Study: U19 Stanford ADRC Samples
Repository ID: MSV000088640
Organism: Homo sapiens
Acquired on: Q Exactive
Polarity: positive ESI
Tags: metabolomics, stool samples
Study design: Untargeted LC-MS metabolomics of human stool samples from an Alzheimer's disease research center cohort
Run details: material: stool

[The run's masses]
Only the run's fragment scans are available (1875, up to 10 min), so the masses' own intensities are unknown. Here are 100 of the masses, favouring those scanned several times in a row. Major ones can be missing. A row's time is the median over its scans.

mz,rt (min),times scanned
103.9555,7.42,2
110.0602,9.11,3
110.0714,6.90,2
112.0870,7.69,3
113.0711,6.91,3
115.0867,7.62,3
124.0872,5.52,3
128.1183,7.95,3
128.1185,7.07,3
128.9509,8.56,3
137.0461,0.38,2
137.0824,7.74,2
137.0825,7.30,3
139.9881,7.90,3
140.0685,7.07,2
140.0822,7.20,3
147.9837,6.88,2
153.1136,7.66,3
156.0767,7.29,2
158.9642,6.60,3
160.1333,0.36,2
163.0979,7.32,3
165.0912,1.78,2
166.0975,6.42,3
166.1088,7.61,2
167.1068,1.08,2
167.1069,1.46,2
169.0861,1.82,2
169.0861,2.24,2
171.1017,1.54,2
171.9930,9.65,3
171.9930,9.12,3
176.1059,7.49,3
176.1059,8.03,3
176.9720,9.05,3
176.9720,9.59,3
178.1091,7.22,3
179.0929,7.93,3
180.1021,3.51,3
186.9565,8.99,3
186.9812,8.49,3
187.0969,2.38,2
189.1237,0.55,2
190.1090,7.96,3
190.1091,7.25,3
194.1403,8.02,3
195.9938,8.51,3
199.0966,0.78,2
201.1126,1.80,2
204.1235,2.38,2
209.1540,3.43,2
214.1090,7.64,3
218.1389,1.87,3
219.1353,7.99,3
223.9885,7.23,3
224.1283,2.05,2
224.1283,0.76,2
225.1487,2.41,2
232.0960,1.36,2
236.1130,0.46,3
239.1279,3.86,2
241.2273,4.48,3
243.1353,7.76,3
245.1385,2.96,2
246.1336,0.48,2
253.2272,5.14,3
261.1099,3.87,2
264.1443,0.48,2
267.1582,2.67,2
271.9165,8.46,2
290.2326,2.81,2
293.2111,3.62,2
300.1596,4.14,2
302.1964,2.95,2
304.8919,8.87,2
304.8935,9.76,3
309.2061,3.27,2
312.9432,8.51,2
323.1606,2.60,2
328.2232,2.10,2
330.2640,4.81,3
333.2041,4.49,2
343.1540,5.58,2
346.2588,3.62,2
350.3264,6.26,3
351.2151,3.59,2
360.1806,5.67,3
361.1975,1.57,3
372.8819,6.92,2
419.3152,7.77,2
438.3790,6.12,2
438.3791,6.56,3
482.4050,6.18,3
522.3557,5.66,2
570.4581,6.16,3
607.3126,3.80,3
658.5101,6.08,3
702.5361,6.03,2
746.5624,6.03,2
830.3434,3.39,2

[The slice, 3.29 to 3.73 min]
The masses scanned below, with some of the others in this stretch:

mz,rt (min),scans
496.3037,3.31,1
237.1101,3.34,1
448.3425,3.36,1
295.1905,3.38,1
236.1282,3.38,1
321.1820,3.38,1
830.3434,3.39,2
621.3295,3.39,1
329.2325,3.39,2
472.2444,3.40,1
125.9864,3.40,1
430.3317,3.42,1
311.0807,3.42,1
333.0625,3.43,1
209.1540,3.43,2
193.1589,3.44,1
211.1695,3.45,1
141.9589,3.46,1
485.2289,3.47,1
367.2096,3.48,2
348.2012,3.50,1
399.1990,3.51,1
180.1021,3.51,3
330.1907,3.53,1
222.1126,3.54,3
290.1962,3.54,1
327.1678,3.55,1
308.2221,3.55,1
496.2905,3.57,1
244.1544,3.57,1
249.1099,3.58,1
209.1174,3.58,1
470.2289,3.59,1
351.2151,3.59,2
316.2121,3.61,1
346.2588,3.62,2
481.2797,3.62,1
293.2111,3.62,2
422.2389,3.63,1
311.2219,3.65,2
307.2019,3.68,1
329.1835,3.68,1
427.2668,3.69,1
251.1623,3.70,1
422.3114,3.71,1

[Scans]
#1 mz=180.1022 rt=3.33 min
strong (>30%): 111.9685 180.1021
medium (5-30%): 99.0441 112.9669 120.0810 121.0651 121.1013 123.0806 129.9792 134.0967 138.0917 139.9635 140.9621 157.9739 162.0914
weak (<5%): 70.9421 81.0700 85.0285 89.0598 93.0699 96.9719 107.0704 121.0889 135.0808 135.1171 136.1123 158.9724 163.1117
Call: Ion C10H14NO2+, likely [M+H]+ of C10H13NO2; structure open.

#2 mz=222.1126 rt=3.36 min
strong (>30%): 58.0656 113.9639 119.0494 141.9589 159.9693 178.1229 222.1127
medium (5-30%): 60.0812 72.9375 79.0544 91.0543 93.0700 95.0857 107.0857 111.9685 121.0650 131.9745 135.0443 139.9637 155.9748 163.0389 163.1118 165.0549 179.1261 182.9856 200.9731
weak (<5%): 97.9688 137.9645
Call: Best ion formula, uncertain: C12H16NO3+.
Peak assignments: 222.1127: precursor; 178.1229: C11H16NO+ (loss of CO2); 165.0549: C9H9O3+ (loss of C3H7N); 163.1118: C11H15O+ (loss of CHNO2); 163.0389: C9H7O3+ (loss of C3H9N); 135.0443: C8H7O2+ (loss of C4H9NO); 121.0650: C8H9O+; 119.0494: C8H7O+; 107.0857: C8H11+; 95.0857: C7H11+; 93.0700: C7H9+; 91.0543: C7H7+; 79.0544: C6H7+; 60.0812: C3H10N+; 58.0656: C3H8N+

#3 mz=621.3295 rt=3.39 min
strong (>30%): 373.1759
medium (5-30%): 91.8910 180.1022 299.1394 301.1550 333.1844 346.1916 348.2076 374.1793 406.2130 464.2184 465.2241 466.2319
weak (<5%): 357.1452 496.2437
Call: Best ion formula, uncertain: C34H45N4O7+.
Peak assignments: 496.2437: C27H34N3O6+; 466.2319: C26H32N3O5+; 464.2184: C26H30N3O5+; 406.2130: C24H28N3O3+; 373.1759: C20H25N2O5+; 357.1452: C19H21N2O5+; 348.2076: C22H26N3O+; 346.1916: C22H24N3O+; 333.1844: C23H25O2+; 301.1550: C17H21N2O3+; 299.1394: C17H19N2O3+; 180.1022: C10H14NO2+

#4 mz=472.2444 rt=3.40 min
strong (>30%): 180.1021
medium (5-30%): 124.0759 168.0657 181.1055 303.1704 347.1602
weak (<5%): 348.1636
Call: Ion C25H34N3O6+, likely [M+H]+ of C25H33N3O6; structure open. A better scan would help confirm this.
Peak assignments: 347.1602: C18H23N2O5+; 303.1704: C17H23N2O3+; 180.1021: C10H14NO2+; 168.0657: C8H10NO3+; 124.0759: C7H10NO+

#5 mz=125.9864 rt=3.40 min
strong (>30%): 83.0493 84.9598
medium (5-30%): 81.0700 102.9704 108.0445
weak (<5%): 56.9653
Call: Reads as calcium adduct ion (CaC3H4NO2+).

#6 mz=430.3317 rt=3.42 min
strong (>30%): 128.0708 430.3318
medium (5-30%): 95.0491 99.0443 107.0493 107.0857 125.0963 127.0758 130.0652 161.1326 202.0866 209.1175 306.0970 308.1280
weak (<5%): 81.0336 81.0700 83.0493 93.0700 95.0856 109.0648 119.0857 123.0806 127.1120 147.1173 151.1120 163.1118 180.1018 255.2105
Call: Best ion formula, uncertain: C27H44NO3+.
Peak assignments: 430.3318: precursor; 255.2105: C19H27+; 209.1175: C12H17O3+; 202.0866: C12H12NO2+; 180.1018: C10H14NO2+; 163.1118: C11H15O+; 161.1326: C12H17+; 151.1120: C10H15O+; 147.1173: C11H15+; 130.0652: C9H8N+; 128.0708: C6H10NO2+; 127.1120: C8H15O+; 127.0758: C7H11O2+; 125.0963: C8H13O+; 123.0806: C8H11O+; 119.0857: C9H11+; 109.0648: C7H9O+; 107.0857: C8H11+; 107.0493: C7H7O+; 99.0443: C5H7O2+; 95.0856: C7H11+; 95.0491: C6H7O+; 93.0700: C7H9+; 83.0493: C5H7O+; 81.0700: C6H9+; 81.0336: C5H5O+

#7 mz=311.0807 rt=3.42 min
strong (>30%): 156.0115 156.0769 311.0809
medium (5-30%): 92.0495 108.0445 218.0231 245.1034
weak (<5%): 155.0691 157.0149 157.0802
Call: Level 2: Sulfadimethoxine | C12H14N4O4S | [M+H]+ | c1(OC)nc(NS(=O)(=O)c2ccc(N)cc2)cc(OC)n1 Ambiguous: Sulfadoxine (COc1ncnc(NS(=O)(=O)c2ccc(N)cc2)c1OC) fits too.
Peak assignments: 311.0809: precursor; 245.1034: C12H13N4O2+ (loss of H2O2S); 218.0231: C6H8N3O4S+ (loss of C6H7N); 156.0769: C6H10N3O2+; 156.0115: C6H6NO2S+; 108.0445: C6H6NO+; 92.0495: C6H6N+

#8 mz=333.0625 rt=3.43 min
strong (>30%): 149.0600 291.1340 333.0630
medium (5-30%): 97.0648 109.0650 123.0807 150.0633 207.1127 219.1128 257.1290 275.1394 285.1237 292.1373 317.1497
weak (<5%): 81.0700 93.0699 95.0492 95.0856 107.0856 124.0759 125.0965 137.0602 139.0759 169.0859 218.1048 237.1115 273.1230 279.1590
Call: Appears at about the same time as scan 7, and together they fit one molecule, C12H14N4O4S, as [M+H]+ there and [M+Na]+ here. So this ion is probably C12H14N4NaO4S+.

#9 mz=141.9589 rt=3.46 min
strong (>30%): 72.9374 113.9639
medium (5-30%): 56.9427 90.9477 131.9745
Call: Reads as inorganic or metal-containing ion.

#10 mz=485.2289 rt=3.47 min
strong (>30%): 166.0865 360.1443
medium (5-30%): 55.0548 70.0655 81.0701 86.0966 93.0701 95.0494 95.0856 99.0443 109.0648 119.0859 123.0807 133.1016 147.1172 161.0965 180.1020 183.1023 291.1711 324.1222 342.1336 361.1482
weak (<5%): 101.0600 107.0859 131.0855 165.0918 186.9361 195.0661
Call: Best ion formula, uncertain: C26H33N2O7+. This ion alone may not settle the call.
Peak assignments: 360.1443: C19H22NO6+; 342.1336: C19H20NO5+; 324.1222: C19H18NO4+; 291.1711: C16H23N2O3+; 195.0661: C10H11O4+; 183.1023: C10H15O3+; 180.1020: C10H14NO2+; 166.0865: C9H12NO2+; 165.0918: C10H13O2+; 161.0965: C11H13O+; 147.1172: C11H15+; 133.1016: C10H13+; 131.0855: C10H11+; 123.0807: C8H11O+; 119.0859: C9H11+; 109.0648: C7H9O+; 107.0859: C8H11+; 101.0600: C5H9O2+; 99.0443: C5H7O2+; 95.0856: C7H11+; 95.0494: C6H7O+; 93.0701: C7H9+; 86.0966: C5H12N+; 81.0701: C6H9+; 70.0655: C4H8N+; 55.0548: C4H7+

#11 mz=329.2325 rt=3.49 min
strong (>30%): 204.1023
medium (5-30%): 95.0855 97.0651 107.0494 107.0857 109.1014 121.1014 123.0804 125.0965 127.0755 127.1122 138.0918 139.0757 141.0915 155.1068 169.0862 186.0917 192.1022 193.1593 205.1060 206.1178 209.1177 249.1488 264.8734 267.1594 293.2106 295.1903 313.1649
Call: Ion C18H33O5+, likely [M+H]+ of C18H32O5; structure open. Much of the strong signal is not assigned to this ion.

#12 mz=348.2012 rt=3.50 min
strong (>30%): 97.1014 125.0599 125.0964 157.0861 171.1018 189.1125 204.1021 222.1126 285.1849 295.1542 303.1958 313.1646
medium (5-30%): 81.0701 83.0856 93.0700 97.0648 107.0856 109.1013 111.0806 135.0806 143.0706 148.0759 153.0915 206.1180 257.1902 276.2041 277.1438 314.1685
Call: Ion C16H30NO7+, likely [M+NH4]+ of C16H26O7; structure open.
Possible structures for C16H26O7 [M+NH4]+ (probability): 0.11 O=C(O)CCCCCCCC(=O)OC(=O)CCCCCC(=O)O (in silico); 0.89 other
Peak assignments: 313.1646: C16H25O6+ (loss of H2O + NH3); 295.1542: C16H23O5+ (loss of 2 H2O + NH3); 277.1438: C16H21O4+; 189.1125: C9H17O4+; 171.1018: C9H15O3+; 157.0861: C8H13O3+; 153.0915: C9H13O2+; 143.0706: C7H11O3+; 135.0806: C9H11O+; 125.0964: C8H13O+; 125.0599: C7H9O2+; 111.0806: C7H11O+; 109.1013: C8H13+; 107.0856: C8H11+; 97.1014: C7H13+; 97.0648: C6H9O+; 93.0700: C7H9+; 83.0856: C6H11+; 81.0701: C6H9+

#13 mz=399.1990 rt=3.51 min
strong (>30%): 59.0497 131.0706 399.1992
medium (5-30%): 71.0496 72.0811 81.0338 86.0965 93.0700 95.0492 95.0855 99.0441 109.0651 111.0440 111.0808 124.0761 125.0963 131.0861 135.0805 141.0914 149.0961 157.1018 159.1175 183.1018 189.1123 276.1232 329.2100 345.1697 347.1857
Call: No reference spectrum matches. Formula: undetermined. Low-mass fragments fit 159.1175 C12H15+, 157.1018 C12H13+, 141.0914 C8H13O2+, 131.0861 C10H11+, 131.0706 C6H11O3+, 125.0963 C8H13O+, 124.0761 C7H10NO+, 111.0808 C7H11O+, 109.0651 C7H9O+, 95.0855 C7H11+, 93.0700 C7H9+, 86.0965 C5H12N+, 81.0338 C5H5O+, 72.0811 C4H10N+, 71.0496 C4H7O+, 59.0497 C3H7O+.

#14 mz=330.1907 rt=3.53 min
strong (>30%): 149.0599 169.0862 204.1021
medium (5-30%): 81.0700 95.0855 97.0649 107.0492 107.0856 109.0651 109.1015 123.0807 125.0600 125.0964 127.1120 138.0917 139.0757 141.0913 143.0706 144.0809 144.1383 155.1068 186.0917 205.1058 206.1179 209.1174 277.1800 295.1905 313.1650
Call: Ion C16H28NO6+, likely [M+NH4]+ of C16H24O6; structure open. A better scan would help confirm this.
Peak assignments: 313.1650: C16H25O6+ (loss of NH3); 209.1174: C12H17O3+; 169.0862: C9H13O3+; 155.1068: C9H15O2+; 149.0599: C9H9O2+; 143.0706: C7H11O3+; 141.0913: C8H13O2+; 139.0757: C8H11O2+; 127.1120: C8H15O+; 125.0964: C8H13O+; 125.0600: C7H9O2+; 123.0807: C8H11O+; 109.1015: C8H13+; 109.0651: C7H9O+; 107.0856: C8H11+; 107.0492: C7H7O+; 97.0649: C6H9O+; 95.0855: C7H11+; 81.0700: C6H9+

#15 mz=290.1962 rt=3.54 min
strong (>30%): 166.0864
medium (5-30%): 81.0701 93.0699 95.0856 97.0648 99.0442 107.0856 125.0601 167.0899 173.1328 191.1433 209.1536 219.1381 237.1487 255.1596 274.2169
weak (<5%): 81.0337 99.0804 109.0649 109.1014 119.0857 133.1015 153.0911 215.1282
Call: Ion C14H28NO5+, likely [M+NH4]+ of C14H24O5; structure open. Much of the strong signal is not assigned to this ion.

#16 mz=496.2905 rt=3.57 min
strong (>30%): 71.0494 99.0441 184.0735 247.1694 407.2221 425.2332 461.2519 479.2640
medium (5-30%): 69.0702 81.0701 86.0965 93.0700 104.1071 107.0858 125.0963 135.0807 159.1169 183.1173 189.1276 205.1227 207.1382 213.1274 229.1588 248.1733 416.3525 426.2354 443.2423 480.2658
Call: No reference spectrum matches. Tentative formulas, best first: C26H42NO8+, score 0.83. Under C26H42NO8+: fragments: 479.2640 C26H39O8+, 461.2519 C26H37O7+, 443.2423 C26H35O6+, 425.2332 C26H33O5+, 407.2221 C26H31O4+, 247.1694 C16H23O2+, 229.1588 C16H21O+, 213.1274 C15H17O+, 207.1382 C13H19O2+, 205.1227 C13H17O2+, 189.1276 C13H17O+, 183.1173 C14H15+, 159.1169 C12H15+, 135.0807 C9H11O+, 125.0963 C8H13O+, 107.0858 C8H11+, 99.0441 C5H7O2+, 93.0700 C7H9+, 81.0701 C6H9+, 71.0494 C4H7O+, 69.0702 C5H9+. Mass differences fit NH3 to 479.2640, H2O + NH3 to 461.2519.

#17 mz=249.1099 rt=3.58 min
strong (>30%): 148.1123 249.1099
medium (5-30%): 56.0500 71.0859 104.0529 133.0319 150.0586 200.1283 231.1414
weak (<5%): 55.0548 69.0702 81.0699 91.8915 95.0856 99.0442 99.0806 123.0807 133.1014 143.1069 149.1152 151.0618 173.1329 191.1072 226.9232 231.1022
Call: Best ion formula, uncertain: C12H18NaO4+. A better scan would help confirm this.

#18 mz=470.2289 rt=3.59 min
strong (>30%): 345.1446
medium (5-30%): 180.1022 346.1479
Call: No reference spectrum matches. Tentative formulas, best first: C25H32N3O6+, score 0.40.

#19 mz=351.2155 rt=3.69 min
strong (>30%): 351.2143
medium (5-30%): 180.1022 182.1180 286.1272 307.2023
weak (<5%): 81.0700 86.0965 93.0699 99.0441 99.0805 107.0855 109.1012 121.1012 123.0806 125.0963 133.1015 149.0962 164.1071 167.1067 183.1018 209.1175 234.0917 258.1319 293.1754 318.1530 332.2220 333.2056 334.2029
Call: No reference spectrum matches. Formula: undetermined. Mass differences fit H2O to 333.2056. Low-mass fragments fit 133.1015 C10H13+, 125.0963 C8H13O+, 123.0806 C8H11O+, 121.1012 C9H13+, 109.1012 C8H13+, 107.0855 C8H11+, 93.0699 C7H9+, 86.0965 C5H12N+, 81.0700 C6H9+.

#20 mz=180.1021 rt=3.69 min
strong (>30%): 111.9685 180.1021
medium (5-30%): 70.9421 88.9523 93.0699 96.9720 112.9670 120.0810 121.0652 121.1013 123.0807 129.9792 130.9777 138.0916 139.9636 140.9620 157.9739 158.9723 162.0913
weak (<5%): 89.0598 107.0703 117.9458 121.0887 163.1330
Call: Best ion formula, uncertain: C10H14NO2+. Much of the strong signal is not assigned to this ion.

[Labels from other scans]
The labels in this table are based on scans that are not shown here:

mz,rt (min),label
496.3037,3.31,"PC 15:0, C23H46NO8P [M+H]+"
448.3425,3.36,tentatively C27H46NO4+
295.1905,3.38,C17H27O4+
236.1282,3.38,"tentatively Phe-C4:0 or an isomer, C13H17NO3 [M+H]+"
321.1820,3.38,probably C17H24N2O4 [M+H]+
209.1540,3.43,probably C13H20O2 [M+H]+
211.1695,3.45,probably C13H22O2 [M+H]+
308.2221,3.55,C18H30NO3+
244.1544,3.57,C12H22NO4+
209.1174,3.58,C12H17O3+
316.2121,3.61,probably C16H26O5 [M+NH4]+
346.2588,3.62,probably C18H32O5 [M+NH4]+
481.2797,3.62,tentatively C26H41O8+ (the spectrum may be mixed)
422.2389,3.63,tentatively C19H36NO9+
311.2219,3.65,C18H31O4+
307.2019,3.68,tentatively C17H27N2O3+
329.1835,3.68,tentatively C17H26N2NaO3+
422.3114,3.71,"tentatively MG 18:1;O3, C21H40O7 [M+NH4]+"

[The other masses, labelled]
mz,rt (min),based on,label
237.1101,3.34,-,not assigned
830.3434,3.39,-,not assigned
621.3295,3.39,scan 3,tentatively C34H45N4O7+
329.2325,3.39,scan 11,probably C18H32O5 [M+H]+ (the spectrum may be mixed)
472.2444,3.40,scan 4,probably C25H33N3O6 [M+H]+
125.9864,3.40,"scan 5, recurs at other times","probably a calcium adduct ion (perhaps background, or a peak's tail)"
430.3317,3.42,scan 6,tentatively C27H44NO3+
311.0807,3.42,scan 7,"putatively Sulfadimethoxine or an isomer, C12H14N4O4S [M+H]+, often an added standard"
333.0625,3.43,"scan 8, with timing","probably [M+Na]+ of the molecule that gives 311.0807 (putatively Sulfadimethoxine or an isomer), often an added standard"
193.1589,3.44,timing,probably [M+H-H2O]+ of the molecule that gives 211.1695 (C13H22O2)
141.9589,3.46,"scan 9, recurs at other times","probably an inorganic or metal-containing ion (perhaps background, or a peak's tail)"
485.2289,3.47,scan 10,tentatively C26H33N2O7+
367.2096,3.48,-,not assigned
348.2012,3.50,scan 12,probably C16H26O7 [M+NH4]+
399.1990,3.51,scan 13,not assigned
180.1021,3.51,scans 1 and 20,probably C10H13NO2 [M+H]+
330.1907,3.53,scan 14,probably C16H24O6 [M+NH4]+
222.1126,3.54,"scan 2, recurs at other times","tentatively C12H16NO3+ (perhaps background, or a peak's tail)"
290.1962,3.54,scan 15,probably C14H24O5 [M+NH4]+ (the spectrum may be mixed)
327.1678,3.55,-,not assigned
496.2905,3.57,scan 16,not assigned
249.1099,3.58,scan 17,tentatively C12H18NaO4+
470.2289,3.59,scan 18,not assigned
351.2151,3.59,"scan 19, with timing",probably [M+Na]+ of the molecule that gives 346.2588 (C18H32O5)
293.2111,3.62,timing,probably [M+H-2H2O]+ of the molecule that gives 346.2588 (C18H32O5)
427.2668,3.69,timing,probably [M+Na]+ of the molecule that gives 422.3114 (tentatively MG 18:1;O3)
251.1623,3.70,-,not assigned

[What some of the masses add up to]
- At 3.42 min, 2 masses probably come from one molecule, putatively Sulfadimethoxine or an isomer (C12H14N4O4S), often an added standard: 311.0807 [M+H]+ and 333.0625 [M+Na]+.
- At 3.45 min, 2 masses probably come from one molecule, C13H22O2: 211.1695 [M+H]+ and 193.1589 [M+H-H2O]+.
- At 3.62 min, 3 masses probably come from one molecule, C18H32O5: 346.2588 [M+NH4]+, 351.2151 [M+Na]+ and 293.2111 [M+H-2H2O]+.
- At 3.71 min, 2 masses probably come from one molecule, tentatively MG 18:1;O3 (C21H40O7): 422.3114 [M+NH4]+ and 427.2668 [M+Na]+.